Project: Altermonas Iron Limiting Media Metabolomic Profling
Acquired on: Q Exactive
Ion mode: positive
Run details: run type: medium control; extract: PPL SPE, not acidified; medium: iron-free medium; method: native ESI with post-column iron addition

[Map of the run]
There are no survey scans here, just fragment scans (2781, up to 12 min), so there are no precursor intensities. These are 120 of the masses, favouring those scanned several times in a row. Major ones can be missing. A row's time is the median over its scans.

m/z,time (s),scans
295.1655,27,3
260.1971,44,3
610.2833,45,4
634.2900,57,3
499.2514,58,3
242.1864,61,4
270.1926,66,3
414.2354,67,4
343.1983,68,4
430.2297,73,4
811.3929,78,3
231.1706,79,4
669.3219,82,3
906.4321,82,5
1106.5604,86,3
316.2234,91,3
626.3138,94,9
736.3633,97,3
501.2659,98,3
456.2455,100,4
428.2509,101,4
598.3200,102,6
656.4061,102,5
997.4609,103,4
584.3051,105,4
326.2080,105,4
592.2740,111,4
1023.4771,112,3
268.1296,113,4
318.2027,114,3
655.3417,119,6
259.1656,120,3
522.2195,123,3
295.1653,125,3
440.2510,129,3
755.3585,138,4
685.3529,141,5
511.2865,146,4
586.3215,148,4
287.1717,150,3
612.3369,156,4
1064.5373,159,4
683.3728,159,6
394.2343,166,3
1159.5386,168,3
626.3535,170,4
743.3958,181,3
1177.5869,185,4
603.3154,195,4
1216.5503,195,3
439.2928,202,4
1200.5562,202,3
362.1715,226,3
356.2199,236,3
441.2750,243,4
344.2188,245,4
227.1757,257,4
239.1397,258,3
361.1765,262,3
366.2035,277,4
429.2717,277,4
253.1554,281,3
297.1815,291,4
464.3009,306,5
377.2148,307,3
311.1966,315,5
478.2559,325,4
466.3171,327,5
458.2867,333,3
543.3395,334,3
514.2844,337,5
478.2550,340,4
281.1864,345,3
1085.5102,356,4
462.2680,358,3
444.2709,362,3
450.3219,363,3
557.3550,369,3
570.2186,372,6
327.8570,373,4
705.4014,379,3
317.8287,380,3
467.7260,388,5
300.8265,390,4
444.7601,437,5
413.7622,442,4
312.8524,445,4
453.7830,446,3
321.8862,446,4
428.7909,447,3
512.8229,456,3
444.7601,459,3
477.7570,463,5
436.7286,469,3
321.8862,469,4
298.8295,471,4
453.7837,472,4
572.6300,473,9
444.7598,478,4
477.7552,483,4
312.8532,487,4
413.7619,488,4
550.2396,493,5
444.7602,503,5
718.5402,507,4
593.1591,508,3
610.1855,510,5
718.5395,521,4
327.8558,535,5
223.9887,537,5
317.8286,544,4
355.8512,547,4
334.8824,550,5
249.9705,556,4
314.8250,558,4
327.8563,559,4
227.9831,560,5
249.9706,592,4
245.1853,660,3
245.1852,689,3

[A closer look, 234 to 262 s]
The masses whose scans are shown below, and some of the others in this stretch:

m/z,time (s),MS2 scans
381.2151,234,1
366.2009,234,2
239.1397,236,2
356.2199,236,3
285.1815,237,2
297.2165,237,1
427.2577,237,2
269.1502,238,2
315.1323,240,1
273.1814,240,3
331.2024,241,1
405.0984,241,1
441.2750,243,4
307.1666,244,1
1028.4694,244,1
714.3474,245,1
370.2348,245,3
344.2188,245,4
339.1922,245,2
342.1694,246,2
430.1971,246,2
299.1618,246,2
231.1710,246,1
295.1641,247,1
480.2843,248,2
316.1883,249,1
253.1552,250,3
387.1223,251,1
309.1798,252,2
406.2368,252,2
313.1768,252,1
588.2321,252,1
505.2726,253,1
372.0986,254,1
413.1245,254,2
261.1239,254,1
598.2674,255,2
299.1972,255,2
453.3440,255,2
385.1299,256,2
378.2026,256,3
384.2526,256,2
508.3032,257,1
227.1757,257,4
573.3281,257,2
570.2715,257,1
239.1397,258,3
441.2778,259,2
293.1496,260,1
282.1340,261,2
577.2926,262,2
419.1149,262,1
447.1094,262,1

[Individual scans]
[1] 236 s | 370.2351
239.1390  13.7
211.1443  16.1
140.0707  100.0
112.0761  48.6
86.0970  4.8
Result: Tentative composition C18H32N3O5+. A better scan would help confirm this.

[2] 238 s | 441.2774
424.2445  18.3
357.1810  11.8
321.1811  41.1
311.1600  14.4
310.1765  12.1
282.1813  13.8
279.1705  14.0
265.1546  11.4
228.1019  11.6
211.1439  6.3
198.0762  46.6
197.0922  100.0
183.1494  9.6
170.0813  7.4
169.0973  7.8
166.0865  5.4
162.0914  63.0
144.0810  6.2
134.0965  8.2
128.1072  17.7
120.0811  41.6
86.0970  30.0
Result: By mass alone: 169.0973 C8H13N2O2+, 134.0965 C9H12N+, 128.1072 C7H14NO+, 120.0811 C8H10N+, 86.0970 C5H12N+.

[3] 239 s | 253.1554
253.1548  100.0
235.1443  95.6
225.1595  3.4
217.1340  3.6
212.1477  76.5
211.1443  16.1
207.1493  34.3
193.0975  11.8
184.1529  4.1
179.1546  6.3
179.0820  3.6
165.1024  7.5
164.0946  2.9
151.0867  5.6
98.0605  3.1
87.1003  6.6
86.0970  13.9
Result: Fragments: 235.1443 C13H19N2O2+, 211.1443 C11H19N2O2+, 207.1493 C12H19N2O+, 193.0975 C10H13N2O2+, 165.1024 C9H13N2O+, 86.0970 C5H12N+. Ion C13H21N2O3+, likely [M+H]+ of C13H20N2O3; structure open.

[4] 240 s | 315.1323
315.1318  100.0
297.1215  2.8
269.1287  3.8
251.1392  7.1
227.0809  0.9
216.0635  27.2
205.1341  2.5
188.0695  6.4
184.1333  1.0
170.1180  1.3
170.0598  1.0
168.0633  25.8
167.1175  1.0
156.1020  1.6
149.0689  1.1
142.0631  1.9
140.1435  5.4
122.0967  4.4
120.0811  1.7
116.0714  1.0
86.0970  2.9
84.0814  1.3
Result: Assigned product ions: 216.0635 C10H11NNaO3+, 168.0633 C6H11NNaO3+. Ion C15H20N2NaO4+, likely [M+Na]+ of C15H20N2O4; structure open. Class: Carboxylic acids and derivatives.

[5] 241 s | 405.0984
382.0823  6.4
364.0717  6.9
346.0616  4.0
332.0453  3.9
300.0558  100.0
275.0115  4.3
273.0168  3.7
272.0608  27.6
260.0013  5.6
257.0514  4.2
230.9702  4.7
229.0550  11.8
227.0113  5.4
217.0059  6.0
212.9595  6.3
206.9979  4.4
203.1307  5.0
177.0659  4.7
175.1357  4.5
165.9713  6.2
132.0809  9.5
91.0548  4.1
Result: By mass alone: 132.0809 C9H10N+.

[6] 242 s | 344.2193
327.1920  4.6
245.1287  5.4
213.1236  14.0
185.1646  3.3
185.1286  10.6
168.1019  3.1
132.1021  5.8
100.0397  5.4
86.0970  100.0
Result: Assigned ions: 213.1236 C10H17N2O3+, 185.1286 C9H17N2O2+, 86.0970 C5H12N+. Ion C16H30N3O5+, likely [M+H]+ of C16H29N3O5; structure open.

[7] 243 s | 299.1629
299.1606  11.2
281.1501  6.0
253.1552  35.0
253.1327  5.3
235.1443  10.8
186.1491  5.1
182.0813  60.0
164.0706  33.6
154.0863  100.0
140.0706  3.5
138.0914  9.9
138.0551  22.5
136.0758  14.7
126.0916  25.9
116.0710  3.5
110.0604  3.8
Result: By mass alone: 138.0914 C8H12NO+, 136.0758 C8H10NO+, 126.0916 C7H12NO+.

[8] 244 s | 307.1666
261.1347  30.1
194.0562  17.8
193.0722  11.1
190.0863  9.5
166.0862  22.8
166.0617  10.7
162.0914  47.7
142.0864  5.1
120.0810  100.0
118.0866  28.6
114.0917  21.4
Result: Fragment formulas: 162.0914 C10H12NO+, 120.0810 C8H10N+. Likely acetyl-phenylalanylvaline, CC(=O)NC(Cc1ccccc1)C(=O)NC(C(=O)O)C(C)C or a close isomer (C16H22N2O4, [M+H]+). Class: Carboxylic acids and derivatives.
Structure candidates for C16H22N2O4 [M+H]+, most likely first: acetyl-phenylalanylvaline, CC(=O)NC(Cc1ccccc1)C(=O)NC(C(=O)O)C(C)C, p=0.20 | something else, p=0.80

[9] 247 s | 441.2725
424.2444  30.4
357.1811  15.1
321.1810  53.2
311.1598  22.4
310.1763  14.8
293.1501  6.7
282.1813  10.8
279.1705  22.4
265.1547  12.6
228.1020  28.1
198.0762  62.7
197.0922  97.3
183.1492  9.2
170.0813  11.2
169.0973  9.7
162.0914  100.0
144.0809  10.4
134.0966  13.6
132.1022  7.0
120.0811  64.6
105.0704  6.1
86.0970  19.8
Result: Tentative composition C21H37N4O6+. A better scan would help confirm this.

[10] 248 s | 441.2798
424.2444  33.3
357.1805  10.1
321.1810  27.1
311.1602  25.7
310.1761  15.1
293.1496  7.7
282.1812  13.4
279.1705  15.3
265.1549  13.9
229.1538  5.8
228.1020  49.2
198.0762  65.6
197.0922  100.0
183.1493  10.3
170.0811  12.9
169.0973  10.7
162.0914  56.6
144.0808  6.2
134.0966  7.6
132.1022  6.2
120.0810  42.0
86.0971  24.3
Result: By mass alone: 144.0808 C10H10N+, 134.0966 C9H12N+, 132.1022 C6H14NO2+, 120.0810 C8H10N+, 86.0971 C5H12N+.

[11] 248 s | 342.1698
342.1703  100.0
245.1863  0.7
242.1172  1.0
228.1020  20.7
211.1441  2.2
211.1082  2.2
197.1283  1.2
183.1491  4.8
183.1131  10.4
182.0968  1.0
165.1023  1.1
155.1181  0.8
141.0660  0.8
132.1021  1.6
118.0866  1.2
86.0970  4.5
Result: By mass alone: 132.1021 C6H14NO2+, 118.0866 C5H12NO2+, 86.0970 C5H12N+.

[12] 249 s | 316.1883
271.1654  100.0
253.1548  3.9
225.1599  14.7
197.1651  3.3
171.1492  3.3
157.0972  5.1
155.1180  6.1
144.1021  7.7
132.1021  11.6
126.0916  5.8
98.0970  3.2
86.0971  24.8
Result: Fragment formulas: 271.1654 C13H23N2O4+, 225.1599 C12H21N2O2+, 132.1021 C6H14NO2+, 86.0971 C5H12N+. Tentative composition C14H26N3O5+.

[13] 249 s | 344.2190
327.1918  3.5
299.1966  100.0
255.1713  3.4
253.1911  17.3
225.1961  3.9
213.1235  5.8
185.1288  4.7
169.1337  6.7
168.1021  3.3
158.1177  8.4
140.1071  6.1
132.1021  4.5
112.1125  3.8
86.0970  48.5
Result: Ion C16H30N3O5+, likely [M+H]+ of C16H29N3O5; structure open. Class: Carboxylic acids and derivatives. A better scan would help confirm this.

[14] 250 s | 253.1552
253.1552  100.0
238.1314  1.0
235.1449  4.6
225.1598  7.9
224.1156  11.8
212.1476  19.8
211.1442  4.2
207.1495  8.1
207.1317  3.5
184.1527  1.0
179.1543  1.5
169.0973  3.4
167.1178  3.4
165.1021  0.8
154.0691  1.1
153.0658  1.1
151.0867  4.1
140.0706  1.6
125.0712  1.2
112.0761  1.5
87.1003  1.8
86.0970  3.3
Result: Fragments: 225.1598 C12H21N2O2+, 207.1495 C12H19N2O+. Tentative composition C13H21N2O3+.

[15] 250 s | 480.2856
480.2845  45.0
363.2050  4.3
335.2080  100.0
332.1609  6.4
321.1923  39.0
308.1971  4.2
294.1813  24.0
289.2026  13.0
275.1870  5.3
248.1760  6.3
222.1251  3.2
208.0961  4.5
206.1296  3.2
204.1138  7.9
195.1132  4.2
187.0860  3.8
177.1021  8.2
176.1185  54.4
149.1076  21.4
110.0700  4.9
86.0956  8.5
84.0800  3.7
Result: Assigned product ions: 335.2080 C17H27N4O3+, 321.1923 C16H25N4O3+, 294.1813 C15H24N3O3+, 176.1185 C10H14N3+. Tentative composition C23H38N5O6+.

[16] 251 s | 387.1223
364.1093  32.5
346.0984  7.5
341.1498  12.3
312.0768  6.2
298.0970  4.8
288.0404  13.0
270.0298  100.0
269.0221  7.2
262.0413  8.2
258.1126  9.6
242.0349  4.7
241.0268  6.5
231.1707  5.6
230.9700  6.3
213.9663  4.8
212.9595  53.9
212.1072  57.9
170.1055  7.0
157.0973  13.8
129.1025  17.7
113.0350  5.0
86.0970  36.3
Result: Tentative formulas, best first: C16H23N2O7S+, score 0.19. By mass alone: 157.0973 C7H13N2O2+, 129.1025 C6H13N2O+, 86.0970 C5H12N+.

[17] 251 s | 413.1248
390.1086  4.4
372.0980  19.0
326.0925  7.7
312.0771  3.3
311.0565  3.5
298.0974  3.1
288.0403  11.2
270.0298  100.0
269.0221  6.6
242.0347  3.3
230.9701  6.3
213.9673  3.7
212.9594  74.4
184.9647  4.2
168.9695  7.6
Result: Unassigned.

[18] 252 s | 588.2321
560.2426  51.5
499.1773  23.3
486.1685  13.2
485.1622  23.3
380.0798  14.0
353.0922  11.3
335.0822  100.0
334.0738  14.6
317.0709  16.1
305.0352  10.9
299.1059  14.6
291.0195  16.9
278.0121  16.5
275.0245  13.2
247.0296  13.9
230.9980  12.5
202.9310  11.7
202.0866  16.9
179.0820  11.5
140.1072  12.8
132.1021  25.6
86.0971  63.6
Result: By mass alone: 140.1072 C8H14NO+, 132.1021 C6H14NO2+, 86.0971 C5H12N+.

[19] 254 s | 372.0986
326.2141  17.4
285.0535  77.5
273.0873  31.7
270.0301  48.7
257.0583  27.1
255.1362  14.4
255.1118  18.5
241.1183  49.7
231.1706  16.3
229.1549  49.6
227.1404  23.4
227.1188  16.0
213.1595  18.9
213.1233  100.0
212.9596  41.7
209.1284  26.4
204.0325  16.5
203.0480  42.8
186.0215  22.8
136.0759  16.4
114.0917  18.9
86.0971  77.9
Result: By mass alone: 136.0759 C8H10NO+, 114.0917 C6H12NO+, 86.0971 C5H12N+.

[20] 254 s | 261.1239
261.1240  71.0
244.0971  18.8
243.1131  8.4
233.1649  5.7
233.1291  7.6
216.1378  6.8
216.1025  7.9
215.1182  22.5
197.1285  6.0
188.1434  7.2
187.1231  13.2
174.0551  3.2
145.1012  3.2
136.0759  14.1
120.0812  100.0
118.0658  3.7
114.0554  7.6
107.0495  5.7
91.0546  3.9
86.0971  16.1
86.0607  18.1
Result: Peaks explained: 244.0971 C14H14NO3+, 215.1182 C13H15N2O+, 120.0812 C8H10N+. Likely cyclo(-L-Phe-D-6-Hyp), O=C1C(Cc2ccccc2)N=C(O)C2(O)CCCN12 or a close isomer (C14H16N2O3, [M+H]+).

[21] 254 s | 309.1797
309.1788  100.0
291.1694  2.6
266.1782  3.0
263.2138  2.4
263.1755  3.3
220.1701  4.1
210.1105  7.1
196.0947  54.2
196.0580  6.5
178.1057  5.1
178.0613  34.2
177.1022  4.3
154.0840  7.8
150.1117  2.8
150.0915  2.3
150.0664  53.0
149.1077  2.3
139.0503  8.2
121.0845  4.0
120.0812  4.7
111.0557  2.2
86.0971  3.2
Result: Ion C14H26N2NaO4+, likely [M+Na]+ of C14H26N2O4; structure open. A better scan would help confirm this.

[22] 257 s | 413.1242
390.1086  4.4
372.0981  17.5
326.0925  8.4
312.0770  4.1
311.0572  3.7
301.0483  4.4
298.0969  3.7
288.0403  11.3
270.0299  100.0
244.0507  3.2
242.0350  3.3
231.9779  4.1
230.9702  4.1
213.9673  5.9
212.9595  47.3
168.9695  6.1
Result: Not annotated.

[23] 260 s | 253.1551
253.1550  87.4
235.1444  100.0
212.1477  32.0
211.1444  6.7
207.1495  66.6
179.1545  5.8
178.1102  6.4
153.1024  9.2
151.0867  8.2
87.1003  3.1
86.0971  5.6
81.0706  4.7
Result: Peaks explained: 235.1444 C13H19N2O2+, 207.1495 C12H19N2O+, 153.1024 C8H13N2O+, 151.0867 C8H11N2O+. Ion C13H21N2O3+, likely [M+H]+ of C13H20N2O3; structure open.

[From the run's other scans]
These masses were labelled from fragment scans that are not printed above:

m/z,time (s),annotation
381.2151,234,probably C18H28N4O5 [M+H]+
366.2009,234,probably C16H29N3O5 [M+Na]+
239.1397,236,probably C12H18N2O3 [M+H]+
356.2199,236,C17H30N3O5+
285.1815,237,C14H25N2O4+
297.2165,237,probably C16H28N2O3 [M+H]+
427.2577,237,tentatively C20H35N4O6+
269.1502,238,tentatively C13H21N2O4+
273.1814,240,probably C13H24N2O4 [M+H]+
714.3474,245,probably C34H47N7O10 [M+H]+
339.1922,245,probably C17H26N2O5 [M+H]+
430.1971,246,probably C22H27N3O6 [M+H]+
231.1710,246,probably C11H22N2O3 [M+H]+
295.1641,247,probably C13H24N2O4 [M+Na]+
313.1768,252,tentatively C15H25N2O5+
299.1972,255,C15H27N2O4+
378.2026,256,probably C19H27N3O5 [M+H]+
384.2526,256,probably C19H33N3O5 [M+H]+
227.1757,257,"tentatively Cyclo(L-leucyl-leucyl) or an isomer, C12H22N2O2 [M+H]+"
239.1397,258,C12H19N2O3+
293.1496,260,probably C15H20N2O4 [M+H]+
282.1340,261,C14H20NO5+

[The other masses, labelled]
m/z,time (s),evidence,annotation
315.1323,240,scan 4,probably C15H20N2O4 [M+Na]+
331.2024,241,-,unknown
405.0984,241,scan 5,unknown
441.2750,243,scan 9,tentatively C21H37N4O6+
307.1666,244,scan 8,"likely acetyl-phenylalanylvaline or an isomer, C16H22N2O4 [M+H]+"
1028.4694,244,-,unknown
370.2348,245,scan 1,tentatively C18H32N3O5+
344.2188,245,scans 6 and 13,probably C16H29N3O5 [M+H]+
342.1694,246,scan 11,unknown
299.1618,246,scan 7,unknown
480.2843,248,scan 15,tentatively C23H38N5O6+
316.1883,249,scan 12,tentatively C14H26N3O5+
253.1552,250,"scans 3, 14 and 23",probably C13H20N2O3 [M+H]+
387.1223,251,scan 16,unknown
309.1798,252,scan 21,probably C14H26N2O4 [M+Na]+
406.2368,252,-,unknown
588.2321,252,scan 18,unknown
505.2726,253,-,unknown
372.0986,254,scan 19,unknown
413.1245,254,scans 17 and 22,unknown
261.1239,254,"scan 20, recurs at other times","likely cyclo(-L-Phe-D-6-Hyp) or an isomer, C14H16N2O3 [M+H]+ (perhaps background, or a peak's tail)"
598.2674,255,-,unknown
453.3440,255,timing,probably [2M+H]+ of the molecule that gives 227.1757 (tentatively Cyclo(L-leucyl-leucyl) or an isomer)
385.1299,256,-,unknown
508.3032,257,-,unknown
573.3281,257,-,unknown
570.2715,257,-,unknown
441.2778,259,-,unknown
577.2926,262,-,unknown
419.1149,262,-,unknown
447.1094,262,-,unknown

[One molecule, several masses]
- At 257 s, 2 masses probably come from one molecule, tentatively Cyclo(L-leucyl-leucyl) or an isomer (C12H22N2O2): 227.1757 [M+H]+ and 453.3440 [2M+H]+.